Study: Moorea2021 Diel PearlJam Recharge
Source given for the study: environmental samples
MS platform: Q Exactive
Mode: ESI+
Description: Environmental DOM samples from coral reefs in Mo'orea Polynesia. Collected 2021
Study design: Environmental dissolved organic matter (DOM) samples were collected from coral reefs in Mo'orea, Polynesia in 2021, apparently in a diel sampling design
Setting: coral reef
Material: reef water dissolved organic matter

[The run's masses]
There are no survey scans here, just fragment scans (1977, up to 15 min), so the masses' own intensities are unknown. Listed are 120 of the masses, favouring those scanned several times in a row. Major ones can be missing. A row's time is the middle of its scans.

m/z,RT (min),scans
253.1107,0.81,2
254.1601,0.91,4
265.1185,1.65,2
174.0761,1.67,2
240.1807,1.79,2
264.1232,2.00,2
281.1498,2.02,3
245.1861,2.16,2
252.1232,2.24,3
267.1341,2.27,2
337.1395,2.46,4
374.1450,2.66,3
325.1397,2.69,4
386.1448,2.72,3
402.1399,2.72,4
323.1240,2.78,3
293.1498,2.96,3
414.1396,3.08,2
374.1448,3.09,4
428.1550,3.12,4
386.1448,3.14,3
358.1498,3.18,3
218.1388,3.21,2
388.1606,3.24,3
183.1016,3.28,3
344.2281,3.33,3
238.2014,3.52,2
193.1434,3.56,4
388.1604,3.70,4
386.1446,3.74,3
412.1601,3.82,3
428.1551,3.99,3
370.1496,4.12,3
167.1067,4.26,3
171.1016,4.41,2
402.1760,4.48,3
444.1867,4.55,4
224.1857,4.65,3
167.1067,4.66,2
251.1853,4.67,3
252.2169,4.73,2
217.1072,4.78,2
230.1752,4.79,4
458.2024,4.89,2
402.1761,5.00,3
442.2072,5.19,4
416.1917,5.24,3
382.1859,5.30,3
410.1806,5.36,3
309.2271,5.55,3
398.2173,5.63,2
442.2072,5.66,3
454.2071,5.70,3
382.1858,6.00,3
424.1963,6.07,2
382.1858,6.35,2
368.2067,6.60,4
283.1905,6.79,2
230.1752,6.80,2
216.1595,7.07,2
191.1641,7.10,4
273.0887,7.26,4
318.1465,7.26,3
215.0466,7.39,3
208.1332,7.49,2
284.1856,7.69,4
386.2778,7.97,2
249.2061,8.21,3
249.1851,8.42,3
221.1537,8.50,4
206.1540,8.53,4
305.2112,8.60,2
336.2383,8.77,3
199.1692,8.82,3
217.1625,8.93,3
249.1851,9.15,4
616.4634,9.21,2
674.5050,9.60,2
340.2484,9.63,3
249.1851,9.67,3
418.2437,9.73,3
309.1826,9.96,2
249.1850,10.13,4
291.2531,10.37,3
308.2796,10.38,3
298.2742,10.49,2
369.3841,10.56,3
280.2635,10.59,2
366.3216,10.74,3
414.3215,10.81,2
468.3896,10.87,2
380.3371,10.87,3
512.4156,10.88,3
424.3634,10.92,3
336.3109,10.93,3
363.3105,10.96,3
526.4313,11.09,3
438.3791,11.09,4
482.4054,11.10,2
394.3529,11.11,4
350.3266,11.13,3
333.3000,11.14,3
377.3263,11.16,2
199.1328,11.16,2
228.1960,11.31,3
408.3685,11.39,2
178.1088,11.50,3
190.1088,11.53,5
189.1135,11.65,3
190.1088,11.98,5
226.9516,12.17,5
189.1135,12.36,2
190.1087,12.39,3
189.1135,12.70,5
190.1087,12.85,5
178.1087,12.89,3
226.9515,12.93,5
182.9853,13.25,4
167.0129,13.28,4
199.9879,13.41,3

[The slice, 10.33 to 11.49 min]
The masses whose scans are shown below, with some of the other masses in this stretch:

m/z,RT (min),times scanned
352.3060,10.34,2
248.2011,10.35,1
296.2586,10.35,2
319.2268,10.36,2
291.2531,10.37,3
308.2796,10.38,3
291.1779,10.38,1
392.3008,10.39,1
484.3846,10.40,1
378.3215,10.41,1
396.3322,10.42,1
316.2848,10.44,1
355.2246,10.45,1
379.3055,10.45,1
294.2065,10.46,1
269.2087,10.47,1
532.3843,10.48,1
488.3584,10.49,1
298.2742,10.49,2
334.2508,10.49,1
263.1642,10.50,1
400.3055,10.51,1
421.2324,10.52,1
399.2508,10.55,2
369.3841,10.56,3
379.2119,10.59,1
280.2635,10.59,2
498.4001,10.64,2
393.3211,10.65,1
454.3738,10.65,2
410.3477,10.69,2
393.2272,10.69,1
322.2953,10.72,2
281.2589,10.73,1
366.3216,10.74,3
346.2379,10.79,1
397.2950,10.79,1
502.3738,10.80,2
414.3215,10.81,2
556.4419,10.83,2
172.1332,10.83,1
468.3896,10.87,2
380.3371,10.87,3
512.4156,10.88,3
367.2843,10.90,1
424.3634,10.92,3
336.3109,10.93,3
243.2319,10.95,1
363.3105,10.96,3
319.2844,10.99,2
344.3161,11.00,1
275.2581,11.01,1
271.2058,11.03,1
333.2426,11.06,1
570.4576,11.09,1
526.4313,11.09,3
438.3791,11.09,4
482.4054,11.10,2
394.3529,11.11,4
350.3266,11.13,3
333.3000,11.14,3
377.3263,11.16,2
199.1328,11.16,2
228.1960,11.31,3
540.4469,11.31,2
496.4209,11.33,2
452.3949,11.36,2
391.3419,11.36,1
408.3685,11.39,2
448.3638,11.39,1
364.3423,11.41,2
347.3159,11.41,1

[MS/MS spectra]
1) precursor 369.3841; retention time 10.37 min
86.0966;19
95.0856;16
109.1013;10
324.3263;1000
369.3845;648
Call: Likely Stearamidopropyl dimethylamine, CCCCCCCCCCCCCCCCCC(=O)NCCCN(C)C or a close isomer (C23H48N2O, [M+H]+). Likely class: Fatty Acyls.
Peak formulas, by exact mass:
  369.3845: C23H49N2O+ precursor
  324.3263: C21H42NO+

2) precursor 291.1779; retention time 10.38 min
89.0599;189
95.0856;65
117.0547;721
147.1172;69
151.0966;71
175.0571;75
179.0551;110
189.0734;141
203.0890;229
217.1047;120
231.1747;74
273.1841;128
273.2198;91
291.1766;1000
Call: Tentative composition C18H27OS+. This scan alone may not settle the call.

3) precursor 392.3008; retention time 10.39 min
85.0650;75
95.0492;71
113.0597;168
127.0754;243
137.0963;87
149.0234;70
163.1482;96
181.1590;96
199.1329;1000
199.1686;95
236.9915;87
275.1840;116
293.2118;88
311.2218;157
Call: Tentative composition C20H42NO6+.
Peak formulas, by exact mass:
  311.2218: C18H31O4+
  293.2118: C18H29O3+
  199.1686: C12H23O2+
  199.1329: C11H19O3+
  181.1590: C12H21O+
  163.1482: C12H19+
  137.0963: C9H13O+
  127.0754: C7H11O2+
  113.0597: C6H9O2+
  95.0492: C6H7O+
  85.0650: C5H9O+

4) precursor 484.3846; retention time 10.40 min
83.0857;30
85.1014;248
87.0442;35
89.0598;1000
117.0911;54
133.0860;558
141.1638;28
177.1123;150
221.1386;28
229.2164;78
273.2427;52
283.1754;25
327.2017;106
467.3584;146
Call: Tentatively CCCCCCCCCCOCCOCCOCCOCCOCCOCCOCCO or a related isomer (C24H50O8, [M+NH4]+). Likely class: Organooxygen compounds.
Peak formulas, by exact mass:
  467.3584: C24H51O8+
  327.2017: C14H31O8+
  229.2164: C14H29O2+
  177.1123: C8H17O4+
  133.0860: C6H13O3+
  117.0911: C6H13O2+
  89.0598: C4H9O2+
  85.1014: C6H13+

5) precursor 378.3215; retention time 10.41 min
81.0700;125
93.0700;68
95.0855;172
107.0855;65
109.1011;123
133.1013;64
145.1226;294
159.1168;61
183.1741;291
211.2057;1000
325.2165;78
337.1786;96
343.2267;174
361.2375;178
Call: Tentative composition C20H44NO5+. This scan alone may not settle the call. Much of the strong signal is not assigned to this ion.

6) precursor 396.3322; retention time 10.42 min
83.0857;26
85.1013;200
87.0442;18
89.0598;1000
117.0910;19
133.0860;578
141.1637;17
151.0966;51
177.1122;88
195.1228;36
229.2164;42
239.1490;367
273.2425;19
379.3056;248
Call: Tentatively 2-[2-[2-[2-(2-decoxyethoxy)ethoxy]ethoxy]ethoxy]ethanol, CCCCCCCCCCOCCOCCOCCOCCOCCO or a related isomer (C20H42O6, [M+NH4]+). Likely class: Organooxygen compounds.
Peak formulas, by exact mass:
  379.3056: C20H43O6+
  239.1490: C10H23O6+
  177.1122: C8H17O4+
  151.0966: C6H15O4+
  133.0860: C6H13O3+
  89.0598: C4H9O2+
  85.1013: C6H13+

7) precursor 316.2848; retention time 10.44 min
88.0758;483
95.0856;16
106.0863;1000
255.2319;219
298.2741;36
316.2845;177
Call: Tentatively N,N-bis(2-hydroxyethyl)tetradecanamide, CCCCCCCCCCCCCC(=O)N(CCO)CCO or a related isomer (C18H37NO3, [M+H]+). Likely class: Fatty Acyls.
Peak formulas, by exact mass:
  316.2845: C18H38NO3+ precursor
  255.2319: C16H31O2+
  106.0863: C4H12NO2+
  88.0758: C4H10NO+

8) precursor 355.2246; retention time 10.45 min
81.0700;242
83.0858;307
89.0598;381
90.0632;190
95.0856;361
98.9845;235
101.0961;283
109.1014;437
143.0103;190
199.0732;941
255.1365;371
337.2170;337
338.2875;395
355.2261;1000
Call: Tentative composition C21H32NaO3+. This scan alone may not settle the call.
Peak formulas, by exact mass:
  355.2261: C21H32NaO3+ precursor
  255.1365: C15H20NaO2+
  199.0732: C11H12NaO2+
  143.0103: C7H4NaO2+
  109.1014: C8H13+
  101.0961: C6H13O+
  95.0856: C7H11+
  83.0858: C6H11+
  81.0700: C6H9+

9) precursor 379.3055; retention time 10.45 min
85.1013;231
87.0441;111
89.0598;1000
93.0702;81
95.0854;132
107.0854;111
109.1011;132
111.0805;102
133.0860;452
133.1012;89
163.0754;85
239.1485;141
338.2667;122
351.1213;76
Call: Appears at about the same time as scan 6, and together they fit one molecule, C20H42O6, as [M+NH4]+ there and [M+H]+ here. Tentatively 2-[2-[2-[2-(2-decoxyethoxy)ethoxy]ethoxy]ethoxy]ethanol, CCCCCCCCCCOCCOCCOCCOCCOCCO or a related isomer (C20H42O6, [M+H]+). Likely class: Organooxygen compounds.
Peak formulas, by exact mass:
  239.1485: C10H23O6+
  133.1012: C10H13+
  133.0860: C6H13O3+
  111.0805: C7H11O+
  109.1011: C8H13+
  107.0854: C8H11+
  95.0854: C7H11+
  93.0702: C7H9+
  89.0598: C4H9O2+
  87.0441: C4H7O2+
  85.1013: C6H13+

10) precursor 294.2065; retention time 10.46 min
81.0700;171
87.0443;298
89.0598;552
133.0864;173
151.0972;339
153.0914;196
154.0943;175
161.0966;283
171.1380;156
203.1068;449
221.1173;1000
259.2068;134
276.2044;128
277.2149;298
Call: Likely formula C17H24O3 ([M+NH4]+, ion C17H28NO3+).
Peak formulas, by exact mass:
  221.1173: C13H17O3+
  171.1380: C10H19O2+
  161.0966: C11H13O+
  153.0914: C9H13O2+
  87.0443: C4H7O2+
  81.0700: C6H9+

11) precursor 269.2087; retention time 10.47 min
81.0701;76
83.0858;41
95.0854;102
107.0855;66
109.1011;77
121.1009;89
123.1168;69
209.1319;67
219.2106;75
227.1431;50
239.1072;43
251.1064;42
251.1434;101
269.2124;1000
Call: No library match. No confident formula.

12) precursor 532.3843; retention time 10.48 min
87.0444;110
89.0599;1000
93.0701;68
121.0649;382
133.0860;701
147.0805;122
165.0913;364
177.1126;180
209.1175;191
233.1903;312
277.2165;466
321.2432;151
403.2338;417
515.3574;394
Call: Likely CC(C)(C)CC(C)(C)c1ccc(OCCOCCOCCOCCOCCOCCOCCO)cc1 (C28H50O8, [M+NH4]+). Likely class: Benzene and substituted derivatives.
Peak formulas, by exact mass:
  515.3574: C28H51O8+
  403.2338: C20H35O8+ from *c1ccc(OCCOCCOCCOCCOCCOCCOCCO)cc1
  277.2165: C18H29O2+ from *CCOCCOc1ccc(C(C)(C)CC(C)(C)C)cc1
  233.1903: C16H25O+ from *CCOc1ccc(C(C)(C)CC(C)(C)C)cc1
  209.1175: C12H17O3+
  165.0913: C10H13O2+
  147.0805: C10H11O+
  121.0649: C8H9O+
  93.0701: C7H9+
  87.0444: C4H7O2+
Chance of each structure for C28H50O8 [M+NH4]+:
  CC(C)(C)CC(C)(C)c1ccc(OCCOCCOCCOCCOCCOCCOCCO)cc1, p=0.77
  something else, p=0.23

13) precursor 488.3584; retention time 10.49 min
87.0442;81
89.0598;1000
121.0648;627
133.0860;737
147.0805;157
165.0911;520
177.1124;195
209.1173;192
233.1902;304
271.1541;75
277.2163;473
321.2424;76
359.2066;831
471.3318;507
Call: Likely CC(C)(C)CC(C)(C)c1ccc(OCCOCCOCCOCCOCCOCCO)cc1 (C26H46O7, [M+NH4]+). Likely class: Benzene and substituted derivatives.
Peak formulas, by exact mass:
  471.3318: C26H47O7+
  359.2066: C18H31O7+ from *c1ccc(OCCOCCOCCOCCOCCOCCO)cc1
  271.1541: C14H23O5+
  233.1902: C16H25O+ from *CCOc1ccc(C(C)(C)CC(C)(C)C)cc1
  209.1173: C12H17O3+
  165.0911: C10H13O2+
  147.0805: C10H11O+
  121.0648: C8H9O+
  87.0442: C4H7O2+
Chance of each structure for C26H46O7 [M+NH4]+:
  CC(C)(C)CC(C)(C)c1ccc(OCCOCCOCCOCCOCCOCCO)cc1, p=0.78
  something else, p=0.22

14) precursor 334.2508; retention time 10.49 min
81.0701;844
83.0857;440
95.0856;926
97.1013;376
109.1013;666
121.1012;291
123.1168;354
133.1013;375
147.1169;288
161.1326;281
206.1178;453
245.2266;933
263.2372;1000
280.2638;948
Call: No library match. No confident formula. Small ions: 161.1326 C12H17+, 147.1169 C11H15+, 133.1013 C10H13+, 123.1168 C9H15+, 121.1012 C9H13+, 109.1013 C8H13+, 97.1013 C7H13+, 95.0856 C7H11+, 83.0857 C6H11+, 81.0701 C6H9+.

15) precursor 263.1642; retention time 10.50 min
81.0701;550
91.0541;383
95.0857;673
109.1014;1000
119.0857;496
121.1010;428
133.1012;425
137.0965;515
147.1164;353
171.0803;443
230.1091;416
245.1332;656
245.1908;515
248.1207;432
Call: Likely formula C16H22O3 ([M+H]+, ion C16H23O3+).
Peak formulas, by exact mass:
  147.1164: C11H15+
  137.0965: C9H13O+
  133.1012: C10H13+
  121.1010: C9H13+
  119.0857: C9H11+
  109.1014: C8H13+
  95.0857: C7H11+
  91.0541: C7H7+
  81.0701: C6H9+

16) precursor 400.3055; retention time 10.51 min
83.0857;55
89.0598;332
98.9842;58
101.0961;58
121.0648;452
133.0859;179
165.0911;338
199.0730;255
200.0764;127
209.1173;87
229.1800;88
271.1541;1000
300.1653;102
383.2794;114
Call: Tentatively Triton X-45(n=4), CC(C)(C)CC(C)(C)c1ccc(OCCOCCOCCOCCO)cc1 or a related isomer (C22H38O5, [M+NH4]+).
Peak formulas, by exact mass:
  383.2794: C22H39O5+
  271.1541: C14H23O5+
  229.1800: C13H25O3+
  209.1173: C12H17O3+
  165.0911: C10H13O2+
  121.0648: C8H9O+
  101.0961: C6H13O+
  83.0857: C6H11+
Chance of each structure for C22H38O5 [M+NH4]+:
  Triton X-45(n=4), CC(C)(C)CC(C)(C)c1ccc(OCCOCCOCCOCCO)cc1, p=0.35
  something else, p=0.65

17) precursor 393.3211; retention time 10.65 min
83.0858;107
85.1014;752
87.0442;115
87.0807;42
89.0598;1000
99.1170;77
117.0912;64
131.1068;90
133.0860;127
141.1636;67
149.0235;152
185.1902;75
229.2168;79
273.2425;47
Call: Likely formula C21H44O6 ([M+H]+, ion C21H45O6+). Likely class: Organooxygen compounds.
Peak formulas, by exact mass:
  273.2425: C16H33O3+
  229.2168: C14H29O2+
  185.1902: C12H25O+
  141.1636: C10H21+
  131.1068: C7H15O2+
  117.0912: C6H13O2+
  99.1170: C7H15+
  87.0807: C5H11O+
  87.0442: C4H7O2+
  85.1014: C6H13+
  83.0858: C6H11+

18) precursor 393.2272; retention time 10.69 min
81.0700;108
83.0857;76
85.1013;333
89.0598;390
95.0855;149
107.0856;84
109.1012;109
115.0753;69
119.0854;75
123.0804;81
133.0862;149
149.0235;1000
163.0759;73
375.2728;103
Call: Likely formula C22H32O6 ([M+H]+, ion C22H33O6+).
Peak formulas, by exact mass:
  163.0759: C10H11O2+
  149.0235: C8H5O3+
  123.0804: C8H11O+
  119.0854: C9H11+
  115.0753: C6H11O2+
  109.1012: C8H13+
  107.0856: C8H11+
  95.0855: C7H11+
  85.1013: C6H13+
  83.0857: C6H11+
  81.0700: C6H9+

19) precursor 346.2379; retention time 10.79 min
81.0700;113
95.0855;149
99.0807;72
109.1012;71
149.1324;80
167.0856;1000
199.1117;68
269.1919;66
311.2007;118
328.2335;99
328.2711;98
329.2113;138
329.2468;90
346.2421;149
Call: Composition C21H32NO3+; not identified further.
Peak formulas, by exact mass:
  346.2421: C21H32NO3+ precursor
  329.2113: C21H29O3+
  311.2007: C21H27O2+
  199.1117: C14H15O+
  167.0856: C13H11+
  149.1324: C11H17+
  109.1012: C8H13+
  99.0807: C6H11O+
  95.0855: C7H11+
  81.0700: C6H9+
Chance of each structure for C21H28O3 [M+NH4]+:
  CC(=O)Oc1ccc2c(c1)CCC1C2CCC2(C)C1CCC2(C)O, p=0.19
  COc1ccc2c(c1)CCC1C2CCC2(C)C(OC(C)=O)CCC12, p=0.06
  CC(=O)OC1CC23CCC4c5ccoc5CCC4(C)C2CCC1C3, p=0.04
  something else, p=0.71

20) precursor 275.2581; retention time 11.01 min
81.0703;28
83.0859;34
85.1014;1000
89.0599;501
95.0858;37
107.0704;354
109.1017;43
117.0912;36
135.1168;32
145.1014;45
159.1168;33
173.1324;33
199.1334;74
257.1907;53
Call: Likely 2-(2-dodecoxyethoxy)ethanol, CCCCCCCCCCCCOCCOCCO or a close isomer (C16H34O3, [M+H]+). Likely class: Organooxygen compounds.
Peak formulas, by exact mass:
  109.1017: C8H13+
  107.0704: C4H11O3+
  85.1014: C6H13+

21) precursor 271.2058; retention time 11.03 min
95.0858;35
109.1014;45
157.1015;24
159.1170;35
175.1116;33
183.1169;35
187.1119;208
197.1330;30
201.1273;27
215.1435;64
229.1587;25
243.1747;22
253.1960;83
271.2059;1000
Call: Composition C19H27O+; not identified further.
Peak formulas, by exact mass:
  271.2059: C19H27O+ precursor
  253.1960: C19H25+
  243.1747: C17H23O+
  229.1587: C16H21O+
  215.1435: C15H19O+
  201.1273: C14H17O+
  197.1330: C15H17+
  187.1119: C13H15O+
  183.1169: C14H15+
  175.1116: C12H15O+
  159.1170: C12H15+
  157.1015: C12H13+
  109.1014: C8H13+
  95.0858: C7H11+

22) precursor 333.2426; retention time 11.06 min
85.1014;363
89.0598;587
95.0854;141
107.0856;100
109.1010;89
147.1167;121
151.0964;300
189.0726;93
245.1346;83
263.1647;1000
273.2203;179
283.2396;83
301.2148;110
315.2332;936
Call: Likely formula C21H32O3 ([M+H]+, ion C21H33O3+).
Peak formulas, by exact mass:
  263.1647: C16H23O3+
  147.1167: C11H15+
  109.1010: C8H13+
  107.0856: C8H11+
  95.0854: C7H11+
  85.1014: C6H13+

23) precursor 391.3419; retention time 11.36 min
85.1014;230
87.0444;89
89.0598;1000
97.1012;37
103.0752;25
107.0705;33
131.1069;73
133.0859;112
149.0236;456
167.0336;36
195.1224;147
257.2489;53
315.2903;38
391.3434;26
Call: Likely formula C22H46O5 ([M+H]+, ion C22H47O5+). Likely class: Organooxygen compounds.
Peak formulas, by exact mass:
  391.3434: C22H47O5+ precursor
  195.1224: C8H19O5+
  131.1069: C7H15O2+
  87.0444: C4H7O2+
  85.1014: C6H13+
Chance of each structure for C22H46O5 [M+H]+:
  CCCCCCCCCCCCOCCOCCOCC(C)OCC(C)O (in silico), p=0.13
  CCCCCCCCCCCCOCC(C)OCC(C)OCCOCCO, p=0.11
  something else, p=0.76

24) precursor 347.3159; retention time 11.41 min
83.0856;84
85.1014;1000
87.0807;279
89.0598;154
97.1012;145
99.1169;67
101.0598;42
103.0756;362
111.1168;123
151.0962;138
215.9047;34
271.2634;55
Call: Composition C20H43O4+; not identified further. Likely class: Organooxygen compounds.
Peak formulas, by exact mass:
  271.2634: C17H35O2+
  151.0962: C6H15O4+
  111.1168: C8H15+
  103.0756: C5H11O2+
  101.0598: C5H9O2+
  99.1169: C7H15+
  97.1012: C7H13+
  87.0807: C5H11O+
  85.1014: C6H13+
  83.0856: C6H11+

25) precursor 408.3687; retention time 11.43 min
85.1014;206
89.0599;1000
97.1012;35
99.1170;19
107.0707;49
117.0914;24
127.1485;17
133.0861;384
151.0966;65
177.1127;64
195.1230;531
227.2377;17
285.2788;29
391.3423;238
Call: Elutes with scan 23, and together they fit one molecule, C22H46O5, as [M+H]+ there and [M+NH4]+ here. Tentatively 2-[2-[2-(2-tetradecoxyethoxy)ethoxy]ethoxy]ethanol, CCCCCCCCCCCCCCOCCOCCOCCOCCO or a related isomer (C22H46O5, [M+NH4]+). Likely class: Organooxygen compounds.
Peak formulas, by exact mass:
  391.3423: C22H47O5+
  195.1230: C8H19O5+
  151.0966: C6H15O4+
  107.0707: C4H11O3+
  85.1014: C6H13+

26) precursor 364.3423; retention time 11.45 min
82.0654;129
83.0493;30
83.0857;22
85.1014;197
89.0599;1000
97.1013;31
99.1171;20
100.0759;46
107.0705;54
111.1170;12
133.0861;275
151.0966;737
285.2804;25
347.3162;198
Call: Tentatively 2-[2-(2-tetradecoxyethoxy)ethoxy]ethanol, CCCCCCCCCCCCCCOCCOCCOCCO or a related isomer (C20H42O4, [M+NH4]+). Likely class: Organooxygen compounds.
Peak formulas, by exact mass:
  347.3162: C20H43O4+
  151.0966: C6H15O4+
  107.0705: C4H11O3+
  85.1014: C6H13+

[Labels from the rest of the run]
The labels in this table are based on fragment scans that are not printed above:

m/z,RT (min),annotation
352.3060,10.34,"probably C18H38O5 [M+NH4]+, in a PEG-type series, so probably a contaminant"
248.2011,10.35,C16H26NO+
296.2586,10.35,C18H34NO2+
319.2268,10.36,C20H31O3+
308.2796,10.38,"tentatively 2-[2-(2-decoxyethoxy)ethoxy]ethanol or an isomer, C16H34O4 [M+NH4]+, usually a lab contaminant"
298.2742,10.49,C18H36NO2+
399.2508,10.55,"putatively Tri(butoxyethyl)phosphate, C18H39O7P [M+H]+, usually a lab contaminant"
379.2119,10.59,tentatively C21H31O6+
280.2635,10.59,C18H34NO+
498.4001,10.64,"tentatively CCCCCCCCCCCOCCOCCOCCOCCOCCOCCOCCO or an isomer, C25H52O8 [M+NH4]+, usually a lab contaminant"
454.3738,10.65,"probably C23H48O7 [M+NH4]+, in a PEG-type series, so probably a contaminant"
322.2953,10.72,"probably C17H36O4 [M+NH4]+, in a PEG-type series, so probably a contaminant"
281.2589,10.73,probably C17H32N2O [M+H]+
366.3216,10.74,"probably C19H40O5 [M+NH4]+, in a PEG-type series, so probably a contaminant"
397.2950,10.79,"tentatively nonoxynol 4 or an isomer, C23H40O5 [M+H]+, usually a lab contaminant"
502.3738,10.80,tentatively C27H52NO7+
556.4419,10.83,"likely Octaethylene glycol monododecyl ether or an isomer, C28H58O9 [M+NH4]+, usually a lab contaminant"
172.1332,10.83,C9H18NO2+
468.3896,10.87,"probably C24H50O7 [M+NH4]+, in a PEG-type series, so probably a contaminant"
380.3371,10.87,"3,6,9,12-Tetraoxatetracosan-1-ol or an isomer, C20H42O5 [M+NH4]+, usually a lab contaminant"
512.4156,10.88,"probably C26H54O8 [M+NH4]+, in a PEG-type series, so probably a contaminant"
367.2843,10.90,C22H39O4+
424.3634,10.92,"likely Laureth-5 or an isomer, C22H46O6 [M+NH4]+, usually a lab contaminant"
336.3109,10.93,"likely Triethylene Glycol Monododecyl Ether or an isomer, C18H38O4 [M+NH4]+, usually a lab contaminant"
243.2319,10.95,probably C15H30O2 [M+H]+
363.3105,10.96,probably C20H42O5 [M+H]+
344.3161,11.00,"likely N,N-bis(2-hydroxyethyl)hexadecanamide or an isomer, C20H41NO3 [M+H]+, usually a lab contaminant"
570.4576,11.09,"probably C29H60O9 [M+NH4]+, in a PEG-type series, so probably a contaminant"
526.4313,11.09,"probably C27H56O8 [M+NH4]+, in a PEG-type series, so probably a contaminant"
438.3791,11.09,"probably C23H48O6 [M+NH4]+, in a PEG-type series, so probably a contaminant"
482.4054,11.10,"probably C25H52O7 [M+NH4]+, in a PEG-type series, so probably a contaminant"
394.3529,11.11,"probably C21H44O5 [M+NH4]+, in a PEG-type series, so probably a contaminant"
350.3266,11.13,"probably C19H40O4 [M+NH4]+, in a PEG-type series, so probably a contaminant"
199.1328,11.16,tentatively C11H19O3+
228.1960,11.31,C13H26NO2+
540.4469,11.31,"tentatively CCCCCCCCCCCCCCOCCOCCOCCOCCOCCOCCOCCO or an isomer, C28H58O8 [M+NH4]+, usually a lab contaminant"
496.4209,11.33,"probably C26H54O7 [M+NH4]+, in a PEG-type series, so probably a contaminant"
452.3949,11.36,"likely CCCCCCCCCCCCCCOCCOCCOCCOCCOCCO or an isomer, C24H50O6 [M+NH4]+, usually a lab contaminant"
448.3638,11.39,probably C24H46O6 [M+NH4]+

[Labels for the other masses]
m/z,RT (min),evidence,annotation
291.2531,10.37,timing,"probably [M+H]+ of the molecule that gives 308.2796 (tentatively 2-[2-(2-decoxyethoxy)ethoxy]ethanol or an isomer), usually a lab contaminant"
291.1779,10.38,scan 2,tentatively C18H27OS+
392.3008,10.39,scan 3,tentatively C20H42NO6+
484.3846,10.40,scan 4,"tentatively CCCCCCCCCCOCCOCCOCCOCCOCCOCCOCCO or an isomer, C24H50O8 [M+NH4]+, usually a lab contaminant"
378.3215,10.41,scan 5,tentatively C20H44NO5+ (the spectrum may be mixed)
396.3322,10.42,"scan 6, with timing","probably [M+NH4]+ of the molecule that gives 379.3055 (C20H42O6), usually a lab contaminant"
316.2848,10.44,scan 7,"tentatively N,N-bis(2-hydroxyethyl)tetradecanamide or an isomer, C18H37NO3 [M+H]+, usually a lab contaminant"
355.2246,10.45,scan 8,tentatively C21H32NaO3+
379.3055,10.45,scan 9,"tentatively 2-[2-[2-[2-(2-decoxyethoxy)ethoxy]ethoxy]ethoxy]ethanol or an isomer, C20H42O6 [M+H]+, usually a lab contaminant"
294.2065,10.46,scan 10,probably C17H24O3 [M+NH4]+
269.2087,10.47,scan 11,not assigned
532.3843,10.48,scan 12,"likely CC(C)(C)CC(C)(C)c1ccc(OCCOCCOCCOCCOCCOCCOCCO)cc1, C28H50O8 [M+NH4]+, usually a lab contaminant"
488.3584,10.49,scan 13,"likely CC(C)(C)CC(C)(C)c1ccc(OCCOCCOCCOCCOCCOCCO)cc1, C26H46O7 [M+NH4]+, usually a lab contaminant"
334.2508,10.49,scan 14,not assigned
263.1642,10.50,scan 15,probably C16H22O3 [M+H]+
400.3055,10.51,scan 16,"tentatively Triton X-45(n=4) or an isomer, C22H38O5 [M+NH4]+, usually a lab contaminant"
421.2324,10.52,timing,"probably [M+Na]+ of the molecule that gives 399.2508 (putatively Tri(butoxyethyl)phosphate), usually a lab contaminant"
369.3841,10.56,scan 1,"likely Stearamidopropyl dimethylamine or an isomer, C23H48N2O [M+H]+, usually a lab contaminant"
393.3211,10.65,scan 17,probably C21H44O6 [M+H]+
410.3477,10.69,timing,probably [M+NH4]+ of the molecule that gives 393.3211 (C21H44O6)
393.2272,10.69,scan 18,probably C22H32O6 [M+H]+
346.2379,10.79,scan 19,C21H32NO3+
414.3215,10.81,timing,"probably [M+NH4]+ of the molecule that gives 397.2950 (tentatively nonoxynol 4 or an isomer), usually a lab contaminant"
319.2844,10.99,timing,"probably [M+H]+ of the molecule that gives 336.3109 (likely Triethylene Glycol Monododecyl Ether or an isomer), usually a lab contaminant"
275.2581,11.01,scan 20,"likely 2-(2-dodecoxyethoxy)ethanol or an isomer, C16H34O3 [M+H]+, usually a lab contaminant"
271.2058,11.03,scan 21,C19H27O+
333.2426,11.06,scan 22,probably C21H32O3 [M+H]+
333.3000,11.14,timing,"probably [M+H]+ of the molecule that gives 350.3266 (C19H40O4), in a PEG-type series, so probably a contaminant"
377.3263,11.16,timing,"probably [M+H]+ of the molecule that gives 394.3529 (C21H44O5), in a PEG-type series, so probably a contaminant"
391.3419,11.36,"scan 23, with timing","probably [M+H]+ of the molecule that gives 408.3685 (C22H46O5), usually a lab contaminant"
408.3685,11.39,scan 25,"tentatively 2-[2-[2-(2-tetradecoxyethoxy)ethoxy]ethoxy]ethanol or an isomer, C22H46O5 [M+NH4]+, usually a lab contaminant"
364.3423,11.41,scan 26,"tentatively 2-[2-(2-tetradecoxyethoxy)ethoxy]ethanol or an isomer, C20H42O4 [M+NH4]+, usually a lab contaminant"
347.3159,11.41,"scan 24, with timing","probably [M+H]+ of the molecule that gives 364.3423 (tentatively 2-[2-(2-tetradecoxyethoxy)ethoxy]ethanol or an isomer), usually a lab contaminant"

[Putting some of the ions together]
- At 10.38 min, 2 masses probably come from one molecule, tentatively 2-[2-(2-decoxyethoxy)ethoxy]ethanol or an isomer (C16H34O4), usually a lab contaminant: 308.2796 [M+NH4]+ and 291.2531 [M+H]+.
- At 10.45 min, 2 masses probably come from one molecule, tentatively 2-[2-[2-[2-(2-decoxyethoxy)ethoxy]ethoxy]ethoxy]ethanol or an isomer (C20H42O6), usually a lab contaminant: 379.3055 [M+H]+ and 396.3322 [M+NH4]+.
- At 10.55 min, 2 masses probably come from one molecule, putatively Tri(butoxyethyl)phosphate (C18H39O7P), usually a lab contaminant: 399.2508 [M+H]+ and 421.2324 [M+Na]+.
- At 10.65 min, 2 masses probably come from one molecule, C21H44O6: 393.3211 [M+H]+ and 410.3477 [M+NH4]+.
- At 10.79 min, 2 masses probably come from one molecule, tentatively nonoxynol 4 or an isomer (C23H40O5), usually a lab contaminant: 397.2950 [M+H]+ and 414.3215 [M+NH4]+.
- At 10.93 min, 2 masses probably come from one molecule, likely Triethylene Glycol Monododecyl Ether or an isomer (C18H38O4), usually a lab contaminant: 336.3109 [M+NH4]+ and 319.2844 [M+H]+.
- At 11.11 min, 2 masses probably come from one molecule, C21H44O5, in a PEG-type series, so probably a contaminant: 394.3529 [M+NH4]+ and 377.3263 [M+H]+.
- At 11.13 min, 2 masses probably come from one molecule, C19H40O4, in a PEG-type series, so probably a contaminant: 350.3266 [M+NH4]+ and 333.3000 [M+H]+.
- At 11.39 min, 2 masses probably come from one molecule, tentatively 2-[2-[2-(2-tetradecoxyethoxy)ethoxy]ethoxy]ethanol or an isomer (C22H46O5), usually a lab contaminant: 408.3685 [M+NH4]+ and 391.3419 [M+H]+.
- At 11.41 min, 2 masses probably come from one molecule, tentatively 2-[2-(2-tetradecoxyethoxy)ethoxy]ethanol or an isomer (C20H42O4), usually a lab contaminant: 364.3423 [M+NH4]+ and 347.3159 [M+H]+.